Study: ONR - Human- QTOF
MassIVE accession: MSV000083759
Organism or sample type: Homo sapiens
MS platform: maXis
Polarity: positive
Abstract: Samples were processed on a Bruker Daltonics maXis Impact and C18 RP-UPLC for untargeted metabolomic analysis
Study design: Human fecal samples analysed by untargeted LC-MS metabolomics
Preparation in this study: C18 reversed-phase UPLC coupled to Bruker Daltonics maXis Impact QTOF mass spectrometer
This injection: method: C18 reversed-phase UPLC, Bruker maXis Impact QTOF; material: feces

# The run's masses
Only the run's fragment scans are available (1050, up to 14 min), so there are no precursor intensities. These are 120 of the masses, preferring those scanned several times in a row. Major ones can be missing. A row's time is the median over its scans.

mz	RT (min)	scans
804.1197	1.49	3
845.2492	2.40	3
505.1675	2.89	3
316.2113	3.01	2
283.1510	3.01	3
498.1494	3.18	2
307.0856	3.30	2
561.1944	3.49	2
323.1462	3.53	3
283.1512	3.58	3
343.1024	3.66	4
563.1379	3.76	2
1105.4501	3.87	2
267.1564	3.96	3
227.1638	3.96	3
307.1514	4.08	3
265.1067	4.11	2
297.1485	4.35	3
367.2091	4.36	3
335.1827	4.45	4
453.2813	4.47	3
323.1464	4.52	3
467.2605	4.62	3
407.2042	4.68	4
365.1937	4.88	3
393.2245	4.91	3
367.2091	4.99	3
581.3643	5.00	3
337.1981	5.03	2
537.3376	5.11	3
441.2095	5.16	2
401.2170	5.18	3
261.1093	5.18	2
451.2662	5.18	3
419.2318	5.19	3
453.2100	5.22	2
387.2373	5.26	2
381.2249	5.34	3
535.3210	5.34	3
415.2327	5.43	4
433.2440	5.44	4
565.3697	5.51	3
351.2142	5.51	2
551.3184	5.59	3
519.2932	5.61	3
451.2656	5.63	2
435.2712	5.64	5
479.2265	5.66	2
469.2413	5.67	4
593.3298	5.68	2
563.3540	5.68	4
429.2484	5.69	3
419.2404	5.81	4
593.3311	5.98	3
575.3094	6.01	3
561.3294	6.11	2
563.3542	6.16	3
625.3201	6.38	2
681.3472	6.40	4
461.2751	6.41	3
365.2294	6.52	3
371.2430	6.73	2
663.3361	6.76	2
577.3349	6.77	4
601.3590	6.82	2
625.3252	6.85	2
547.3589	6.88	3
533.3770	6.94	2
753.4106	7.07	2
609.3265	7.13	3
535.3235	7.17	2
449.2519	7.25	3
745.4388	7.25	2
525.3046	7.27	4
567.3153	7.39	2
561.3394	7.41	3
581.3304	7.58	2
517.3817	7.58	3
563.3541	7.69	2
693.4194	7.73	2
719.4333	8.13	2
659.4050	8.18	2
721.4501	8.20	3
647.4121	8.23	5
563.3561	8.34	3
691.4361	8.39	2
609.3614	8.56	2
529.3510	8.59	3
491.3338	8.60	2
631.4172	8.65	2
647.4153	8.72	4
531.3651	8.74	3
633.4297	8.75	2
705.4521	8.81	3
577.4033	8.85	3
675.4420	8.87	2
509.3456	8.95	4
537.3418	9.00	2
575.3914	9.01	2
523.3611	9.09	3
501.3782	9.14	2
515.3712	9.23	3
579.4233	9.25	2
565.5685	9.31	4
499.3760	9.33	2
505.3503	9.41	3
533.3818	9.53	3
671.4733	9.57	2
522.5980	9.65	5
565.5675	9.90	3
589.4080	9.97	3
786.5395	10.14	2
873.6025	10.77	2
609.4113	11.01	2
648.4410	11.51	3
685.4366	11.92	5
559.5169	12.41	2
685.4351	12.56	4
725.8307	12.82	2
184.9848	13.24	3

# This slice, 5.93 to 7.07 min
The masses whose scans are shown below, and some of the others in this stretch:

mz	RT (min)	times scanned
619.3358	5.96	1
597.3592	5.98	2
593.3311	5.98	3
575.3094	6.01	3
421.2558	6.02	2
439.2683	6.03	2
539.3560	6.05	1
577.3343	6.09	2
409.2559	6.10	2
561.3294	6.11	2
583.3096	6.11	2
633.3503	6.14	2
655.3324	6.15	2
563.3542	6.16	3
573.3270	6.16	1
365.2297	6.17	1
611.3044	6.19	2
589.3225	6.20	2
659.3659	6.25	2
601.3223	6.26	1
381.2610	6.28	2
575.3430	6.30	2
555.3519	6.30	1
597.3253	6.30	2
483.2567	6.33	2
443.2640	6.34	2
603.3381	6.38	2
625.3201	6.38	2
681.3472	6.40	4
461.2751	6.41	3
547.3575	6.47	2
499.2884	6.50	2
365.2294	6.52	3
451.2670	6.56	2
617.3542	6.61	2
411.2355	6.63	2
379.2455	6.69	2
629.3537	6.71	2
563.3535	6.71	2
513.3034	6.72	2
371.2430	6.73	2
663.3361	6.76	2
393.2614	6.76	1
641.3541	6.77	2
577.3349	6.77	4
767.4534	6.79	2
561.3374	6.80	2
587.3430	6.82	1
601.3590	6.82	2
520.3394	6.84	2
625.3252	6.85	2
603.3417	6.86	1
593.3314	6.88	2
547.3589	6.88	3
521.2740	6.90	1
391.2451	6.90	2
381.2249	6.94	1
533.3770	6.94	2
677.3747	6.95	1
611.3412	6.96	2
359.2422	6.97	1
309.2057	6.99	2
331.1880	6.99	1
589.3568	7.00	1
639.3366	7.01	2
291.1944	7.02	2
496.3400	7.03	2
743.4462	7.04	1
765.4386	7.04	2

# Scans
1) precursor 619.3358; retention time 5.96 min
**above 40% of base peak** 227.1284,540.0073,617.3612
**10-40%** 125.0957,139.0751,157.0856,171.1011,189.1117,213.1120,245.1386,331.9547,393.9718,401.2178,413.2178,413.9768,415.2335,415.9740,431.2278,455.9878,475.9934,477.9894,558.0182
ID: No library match. No formula scored well.

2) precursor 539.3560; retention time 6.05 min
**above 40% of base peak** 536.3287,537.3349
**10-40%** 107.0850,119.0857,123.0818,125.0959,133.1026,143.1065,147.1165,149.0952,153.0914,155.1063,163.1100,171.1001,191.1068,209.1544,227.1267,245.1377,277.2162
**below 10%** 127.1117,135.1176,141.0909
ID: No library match. No formula scored well. Small ions: 147.1165 C11H15+, 135.1176 C10H15+, 119.0857 C9H11+, 107.0850 C8H11+.

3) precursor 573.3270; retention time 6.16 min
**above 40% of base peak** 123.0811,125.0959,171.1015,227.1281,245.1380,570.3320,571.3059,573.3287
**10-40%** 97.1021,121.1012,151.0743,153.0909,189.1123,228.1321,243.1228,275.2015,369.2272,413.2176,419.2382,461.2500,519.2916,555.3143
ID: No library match. No formula scored well. Precursor loses H2O to 555.3143, 3 H2O to 519.2916. Small ions: 123.0811 C8H11O+, 121.1012 C9H13+, 97.1021 C7H13+.

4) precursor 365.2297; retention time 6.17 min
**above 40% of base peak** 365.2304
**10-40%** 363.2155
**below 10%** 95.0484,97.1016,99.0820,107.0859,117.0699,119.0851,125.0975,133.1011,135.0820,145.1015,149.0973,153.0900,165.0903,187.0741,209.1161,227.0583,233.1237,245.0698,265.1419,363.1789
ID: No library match. No formula scored well. Small ions: 145.1015 C11H13+, 133.1011 C10H13+, 119.0851 C9H11+, 117.0699 C9H9+, 107.0859 C8H11+, 97.1016 C7H13+.

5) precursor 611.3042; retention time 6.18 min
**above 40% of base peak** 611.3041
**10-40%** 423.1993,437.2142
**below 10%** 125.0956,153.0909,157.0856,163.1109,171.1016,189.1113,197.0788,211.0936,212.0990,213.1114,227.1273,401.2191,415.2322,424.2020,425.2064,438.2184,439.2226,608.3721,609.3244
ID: Tentative composition C29H48NaO12+.
Assigned peaks: 611.3041 precursor | 401.2191 C20H33O8+ | 227.1273 C12H19O4+ | 213.1114 C11H17O4+ | 211.0936 C9H16NaO4+ | 197.0788 C8H14NaO4+ | 189.1113 C9H17O4+ | 171.1016 C9H15O3+ | 153.0909 C9H13O2+

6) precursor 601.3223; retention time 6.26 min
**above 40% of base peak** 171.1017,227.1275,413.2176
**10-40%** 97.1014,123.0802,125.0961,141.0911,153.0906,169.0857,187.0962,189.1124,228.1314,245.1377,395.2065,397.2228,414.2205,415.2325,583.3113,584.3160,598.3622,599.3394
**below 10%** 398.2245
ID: C30H49O12+; most likely C30H48O12 as [M+H]+. No structure assigned.
Assigned peaks: 583.3113 C30H47O11+ | 415.2325 C21H35O8+ | 413.2176 C21H33O8+ | 397.2228 C21H33O7+ | 395.2065 C21H31O7+ | 245.1377 C12H21O5+ | 227.1275 C12H19O4+ | 189.1124 C9H17O4+ | 187.0962 C9H15O4+ | 171.1017 C9H15O3+ | 169.0857 C9H13O3+ | 153.0906 C9H13O2+ | 141.0911 C8H13O2+ | 123.0802 C8H11O+ | 97.1014 C7H13+

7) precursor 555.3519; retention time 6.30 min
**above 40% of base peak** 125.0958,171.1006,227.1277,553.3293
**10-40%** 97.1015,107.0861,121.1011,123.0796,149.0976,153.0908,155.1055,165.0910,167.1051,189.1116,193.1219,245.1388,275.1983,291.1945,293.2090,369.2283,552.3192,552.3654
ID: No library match. No formula scored well. Small ions: 121.1011 C9H13+, 107.0861 C8H11+, 97.1015 C7H13+.

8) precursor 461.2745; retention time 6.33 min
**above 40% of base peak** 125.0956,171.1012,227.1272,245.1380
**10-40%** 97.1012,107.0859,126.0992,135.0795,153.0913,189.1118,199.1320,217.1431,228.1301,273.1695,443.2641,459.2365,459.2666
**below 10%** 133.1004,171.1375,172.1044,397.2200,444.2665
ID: C23H41O9+; most likely C23H40O9 as [M+H]+. No structure assigned.
Assigned peaks: 443.2641 C23H39O8+ | 397.2200 C21H33O7+ | 273.1695 C14H25O5+ | 245.1380 C12H21O5+ | 227.1272 C12H19O4+ | 217.1431 C11H21O4+ | 199.1320 C11H19O3+ | 189.1118 C9H17O4+ | 171.1375 C10H19O2+ | 171.1012 C9H15O3+ | 153.0913 C9H13O2+ | 135.0795 C9H11O+ | 133.1004 C10H13+ | 107.0859 C8H11+ | 97.1012 C7H13+

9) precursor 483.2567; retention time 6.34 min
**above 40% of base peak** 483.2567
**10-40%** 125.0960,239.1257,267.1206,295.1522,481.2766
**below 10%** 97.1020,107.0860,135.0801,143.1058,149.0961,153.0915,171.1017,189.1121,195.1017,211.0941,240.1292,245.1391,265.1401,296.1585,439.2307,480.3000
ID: Elutes with scan 8, and together they fit one molecule, C23H40O9, as [M+H]+ there and [M+Na]+ here. The ion is then C23H40NaO9+.
Assigned peaks: 483.2567 precursor | 265.1401 C13H22NaO4+ | 245.1391 C12H21O5+ | 211.0941 C9H16NaO4+ | 195.1017 C11H15O3+ | 189.1121 C9H17O4+ | 171.1017 C9H15O3+ | 153.0915 C9H13O2+ | 149.0961 C10H13O+ | 143.1058 C8H15O2+ | 135.0801 C9H11O+ | 107.0860 C8H11+ | 97.1020 C7H13+

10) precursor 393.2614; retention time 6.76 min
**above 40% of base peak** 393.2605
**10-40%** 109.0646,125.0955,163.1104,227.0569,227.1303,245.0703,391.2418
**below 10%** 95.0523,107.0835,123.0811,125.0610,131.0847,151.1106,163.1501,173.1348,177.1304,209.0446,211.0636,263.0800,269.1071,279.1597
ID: Tentative composition C23H37O5+. A better scan would help confirm this.

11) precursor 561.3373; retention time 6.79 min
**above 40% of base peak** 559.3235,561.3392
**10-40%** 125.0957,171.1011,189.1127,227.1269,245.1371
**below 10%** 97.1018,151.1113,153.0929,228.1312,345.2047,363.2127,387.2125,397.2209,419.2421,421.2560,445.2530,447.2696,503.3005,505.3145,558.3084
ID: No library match. No formula scored well. Small ions: 97.1018 C7H13+.

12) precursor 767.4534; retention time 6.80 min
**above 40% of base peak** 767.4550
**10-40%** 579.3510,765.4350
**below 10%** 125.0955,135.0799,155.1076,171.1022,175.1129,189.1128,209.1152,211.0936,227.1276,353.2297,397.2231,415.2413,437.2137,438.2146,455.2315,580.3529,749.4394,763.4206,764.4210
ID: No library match. No formula scored well. Precursor loses H2O to 749.4394. Small ions: 155.1076 C9H15O2+.

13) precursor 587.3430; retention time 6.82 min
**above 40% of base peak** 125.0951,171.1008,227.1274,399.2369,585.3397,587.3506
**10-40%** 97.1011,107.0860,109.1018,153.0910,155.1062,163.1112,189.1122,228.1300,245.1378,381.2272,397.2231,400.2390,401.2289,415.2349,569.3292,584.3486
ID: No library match. No formula scored well. Precursor loses H2O to 569.3292. Small ions: 109.1018 C8H13+, 107.0860 C8H11+, 97.1011 C7H13+.

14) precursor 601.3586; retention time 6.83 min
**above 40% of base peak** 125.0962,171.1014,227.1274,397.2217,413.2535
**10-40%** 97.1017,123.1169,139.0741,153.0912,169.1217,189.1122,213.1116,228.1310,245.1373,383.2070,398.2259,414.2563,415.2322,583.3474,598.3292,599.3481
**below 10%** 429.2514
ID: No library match. No formula scored well. Precursor loses H2O to 583.3474. Small ions: 123.1169 C9H15+, 97.1017 C7H13+.

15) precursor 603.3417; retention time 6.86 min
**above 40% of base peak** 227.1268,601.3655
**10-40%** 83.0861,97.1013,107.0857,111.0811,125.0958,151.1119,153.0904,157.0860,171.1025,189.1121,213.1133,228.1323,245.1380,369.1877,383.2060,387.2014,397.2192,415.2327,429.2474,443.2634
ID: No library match. No formula scored well. Small ions: 111.0811 C7H11O+, 107.0857 C8H11+, 97.1013 C7H13+, 83.0861 C6H11+.

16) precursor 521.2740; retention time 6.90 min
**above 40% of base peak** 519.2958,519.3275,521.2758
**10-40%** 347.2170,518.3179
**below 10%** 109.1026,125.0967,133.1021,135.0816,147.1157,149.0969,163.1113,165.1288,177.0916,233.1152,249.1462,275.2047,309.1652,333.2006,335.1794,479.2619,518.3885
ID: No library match. No formula scored well. Small ions: 133.1021 C10H13+.

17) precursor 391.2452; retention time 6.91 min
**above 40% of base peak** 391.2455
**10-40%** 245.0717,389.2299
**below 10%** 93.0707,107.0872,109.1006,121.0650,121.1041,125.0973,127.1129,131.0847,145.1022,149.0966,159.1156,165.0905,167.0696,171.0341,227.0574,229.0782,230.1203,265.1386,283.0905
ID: Tentative composition C21H36NaO5+. A better scan would help confirm this.

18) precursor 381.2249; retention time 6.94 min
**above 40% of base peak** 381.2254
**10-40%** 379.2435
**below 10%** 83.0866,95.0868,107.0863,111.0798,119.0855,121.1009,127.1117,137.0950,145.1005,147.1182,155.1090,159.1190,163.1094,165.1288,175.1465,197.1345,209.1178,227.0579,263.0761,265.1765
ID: C19H34NaO6+; most likely C19H34O6 as [M+Na]+. No structure assigned. This ion alone may not settle the call.
Assigned peaks: 381.2254 precursor | 265.1765 C14H26NaO3+ | 209.1178 C12H17O3+ | 163.1094 C9H16NaO+ | 145.1005 C11H13+ | 137.0950 C9H13O+ | 127.1117 C8H15O+ | 121.1009 C9H13+ | 119.0855 C9H11+ | 111.0798 C7H11O+ | 107.0863 C8H11+ | 83.0866 C6H11+

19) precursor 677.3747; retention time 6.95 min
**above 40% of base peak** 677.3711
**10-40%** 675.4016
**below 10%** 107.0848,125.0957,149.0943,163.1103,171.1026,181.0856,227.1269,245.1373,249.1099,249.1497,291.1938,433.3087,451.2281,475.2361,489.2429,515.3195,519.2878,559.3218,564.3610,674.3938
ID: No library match. No formula scored well. Precursor loses C6H10O5 to 515.3195.

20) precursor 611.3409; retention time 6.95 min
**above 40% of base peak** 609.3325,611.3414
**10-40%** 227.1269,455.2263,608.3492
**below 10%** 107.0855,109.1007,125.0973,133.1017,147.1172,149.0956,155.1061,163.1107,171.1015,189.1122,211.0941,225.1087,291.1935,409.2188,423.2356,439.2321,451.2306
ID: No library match. No formula scored well. Small ions: 147.1172 C11H15+, 133.1017 C10H13+, 109.1007 C8H13+, 107.0855 C8H11+.

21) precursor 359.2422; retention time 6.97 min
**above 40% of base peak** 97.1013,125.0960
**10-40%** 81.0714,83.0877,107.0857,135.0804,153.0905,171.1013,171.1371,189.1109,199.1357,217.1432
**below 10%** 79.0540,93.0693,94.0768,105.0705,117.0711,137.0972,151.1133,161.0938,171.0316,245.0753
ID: Appears at about the same time as scan 18, and together they fit one molecule, C19H34O6, as [M+Na]+ there and [M+H]+ here. So this ion is probably C19H35O6+.
Assigned peaks: 217.1432 C11H21O4+ | 189.1109 C9H17O4+ | 171.1371 C10H19O2+ | 171.1013 C9H15O3+ | 153.0905 C9H13O2+ | 137.0972 C9H13O+ | 135.0804 C9H11O+ | 107.0857 C8H11+ | 105.0705 C8H9+ | 97.1013 C7H13+ | 93.0693 C7H9+ | 79.0540 C6H7+
Candidates for C19H34O6 [M+H]+, with the chance of each: CCOC(=O)CCCCCCCC(=O)OCCCCCCCC(=O)O (in silico) 15% | CCOC(=O)CCCCCCCOC(=O)CCCCCCCC(=O)O (in silico) 4% | something else 81%

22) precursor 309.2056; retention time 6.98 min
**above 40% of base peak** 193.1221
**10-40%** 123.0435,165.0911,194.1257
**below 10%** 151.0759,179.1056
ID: C18H29O4+; most likely C18H28O4 as [M+H]+. No structure assigned.
Assigned peaks: 193.1221 C12H17O2+ | 179.1056 C11H15O2+ | 165.0911 C10H13O2+ | 123.0435 C7H7O2+

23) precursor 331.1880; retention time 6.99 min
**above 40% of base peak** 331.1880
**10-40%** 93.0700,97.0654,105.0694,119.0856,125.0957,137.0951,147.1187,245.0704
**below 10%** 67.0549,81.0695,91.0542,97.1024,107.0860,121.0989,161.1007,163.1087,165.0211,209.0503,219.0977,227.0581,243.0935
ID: Elutes with scan 22, and the two masses fit one molecule, C18H28O4, as [M+H]+ there and [M+Na]+ here. The ion is then C18H28NaO4+.
Assigned peaks: 331.1880 precursor | 219.0977 C11H16NaO3+ | 163.1087 C9H16NaO+ | 137.0951 C9H13O+ | 119.0856 C9H11+ | 107.0860 C8H11+ | 105.0694 C8H9+ | 97.0654 C6H9O+ | 93.0700 C7H9+ | 91.0542 C7H7+ | 81.0695 C6H9+ | 67.0549 C5H7+

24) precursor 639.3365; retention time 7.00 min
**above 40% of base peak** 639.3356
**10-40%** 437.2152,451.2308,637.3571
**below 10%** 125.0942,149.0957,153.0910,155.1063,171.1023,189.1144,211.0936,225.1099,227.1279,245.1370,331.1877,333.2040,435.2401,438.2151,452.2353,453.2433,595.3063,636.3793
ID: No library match. No formula scored well.

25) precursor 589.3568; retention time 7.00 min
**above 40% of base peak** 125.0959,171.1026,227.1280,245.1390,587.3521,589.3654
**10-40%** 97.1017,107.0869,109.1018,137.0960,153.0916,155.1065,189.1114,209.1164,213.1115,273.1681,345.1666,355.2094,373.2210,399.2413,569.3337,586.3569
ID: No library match. No formula scored well. Small ions: 109.1018 C8H13+, 97.1017 C7H13+.

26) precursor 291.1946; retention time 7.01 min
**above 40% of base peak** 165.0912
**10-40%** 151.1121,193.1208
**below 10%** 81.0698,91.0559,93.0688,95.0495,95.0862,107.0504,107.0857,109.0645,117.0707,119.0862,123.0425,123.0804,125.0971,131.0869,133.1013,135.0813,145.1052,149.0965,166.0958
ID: Appears at about the same time as scan 22, and together they fit one molecule, C18H28O4, as [M+H]+ there and [M+H-H2O]+ here. The ion is then C18H27O3+.
Assigned peaks: 193.1208 C12H17O2+ | 165.0912 C10H13O2+ | 151.1121 C10H15O+ | 149.0965 C10H13O+ | 135.0813 C9H11O+ | 133.1013 C10H13+ | 123.0804 C8H11O+ | 119.0862 C9H11+ | 117.0707 C9H9+ | 109.0645 C7H9O+ | 107.0857 C8H11+ | 95.0862 C7H11+ | 95.0495 C6H7O+ | 93.0688 C7H9+ | 81.0698 C6H9+

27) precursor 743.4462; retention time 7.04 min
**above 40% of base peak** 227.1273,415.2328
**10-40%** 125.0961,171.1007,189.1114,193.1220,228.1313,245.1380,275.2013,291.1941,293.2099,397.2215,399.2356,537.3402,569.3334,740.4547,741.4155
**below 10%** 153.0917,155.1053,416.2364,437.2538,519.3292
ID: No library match. No formula scored well.

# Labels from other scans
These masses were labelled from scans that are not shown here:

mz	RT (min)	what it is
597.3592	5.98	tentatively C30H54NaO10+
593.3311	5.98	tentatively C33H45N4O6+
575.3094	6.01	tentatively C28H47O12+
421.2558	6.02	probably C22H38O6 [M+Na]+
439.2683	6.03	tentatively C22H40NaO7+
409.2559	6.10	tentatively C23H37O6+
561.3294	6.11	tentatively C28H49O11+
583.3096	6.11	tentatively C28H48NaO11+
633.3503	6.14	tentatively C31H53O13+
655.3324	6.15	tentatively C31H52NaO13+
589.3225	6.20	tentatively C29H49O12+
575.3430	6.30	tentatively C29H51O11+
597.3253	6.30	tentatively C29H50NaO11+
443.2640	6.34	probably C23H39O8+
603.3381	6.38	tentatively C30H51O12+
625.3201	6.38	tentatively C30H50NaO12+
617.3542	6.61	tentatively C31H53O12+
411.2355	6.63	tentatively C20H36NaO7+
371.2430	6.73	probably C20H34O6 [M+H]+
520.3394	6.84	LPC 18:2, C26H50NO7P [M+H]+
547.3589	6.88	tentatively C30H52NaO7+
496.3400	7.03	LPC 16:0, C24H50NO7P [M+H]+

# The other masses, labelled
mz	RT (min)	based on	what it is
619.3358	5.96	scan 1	unassigned
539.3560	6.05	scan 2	unassigned
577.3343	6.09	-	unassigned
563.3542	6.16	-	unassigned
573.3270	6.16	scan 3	unassigned
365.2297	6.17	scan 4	unassigned
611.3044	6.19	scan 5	tentatively C29H48NaO12+
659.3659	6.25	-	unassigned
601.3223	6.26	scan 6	probably C30H48O12 [M+H]+
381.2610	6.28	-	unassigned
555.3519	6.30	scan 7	unassigned
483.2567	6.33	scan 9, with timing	probably [M+Na]+ of the molecule that gives 461.2751 (C23H40O9)
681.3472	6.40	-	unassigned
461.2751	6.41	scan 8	probably C23H40O9 [M+H]+
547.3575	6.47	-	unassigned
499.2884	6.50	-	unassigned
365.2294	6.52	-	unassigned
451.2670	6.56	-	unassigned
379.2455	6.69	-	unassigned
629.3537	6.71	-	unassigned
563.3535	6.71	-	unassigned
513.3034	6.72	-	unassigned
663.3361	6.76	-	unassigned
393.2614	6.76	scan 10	tentatively C23H37O5+
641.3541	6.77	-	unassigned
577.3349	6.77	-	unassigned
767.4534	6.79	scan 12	unassigned
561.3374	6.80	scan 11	unassigned
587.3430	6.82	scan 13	unassigned
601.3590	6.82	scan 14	unassigned
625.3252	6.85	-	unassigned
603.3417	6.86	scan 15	unassigned
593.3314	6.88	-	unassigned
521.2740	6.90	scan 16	unassigned
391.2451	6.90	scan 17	tentatively C21H36NaO5+
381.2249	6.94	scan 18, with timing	probably [M+Na]+ of the molecule that gives 359.2422 (C19H34O6)
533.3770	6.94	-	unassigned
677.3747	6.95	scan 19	unassigned
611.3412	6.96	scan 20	unassigned
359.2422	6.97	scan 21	probably C19H34O6 [M+H]+
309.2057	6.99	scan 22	probably C18H28O4 [M+H]+
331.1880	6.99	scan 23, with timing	probably [M+Na]+ of the molecule that gives 309.2057 (C18H28O4)
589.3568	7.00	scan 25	unassigned
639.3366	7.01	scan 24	unassigned
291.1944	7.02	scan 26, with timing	probably [M+H-H2O]+ of the molecule that gives 309.2057 (C18H28O4)
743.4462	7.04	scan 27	unassigned
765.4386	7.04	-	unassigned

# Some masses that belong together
- At 6.41 min, 2 masses probably come from one molecule, C23H40O9: 461.2751 [M+H]+ and 483.2567 [M+Na]+.
- At 6.97 min, 2 masses probably come from one molecule, C19H34O6: 359.2422 [M+H]+ and 381.2249 [M+Na]+.
- At 6.99 min, 3 masses probably come from one molecule, C18H28O4: 309.2057 [M+H]+, 331.1880 [M+Na]+ and 291.1944 [M+H-H2O]+.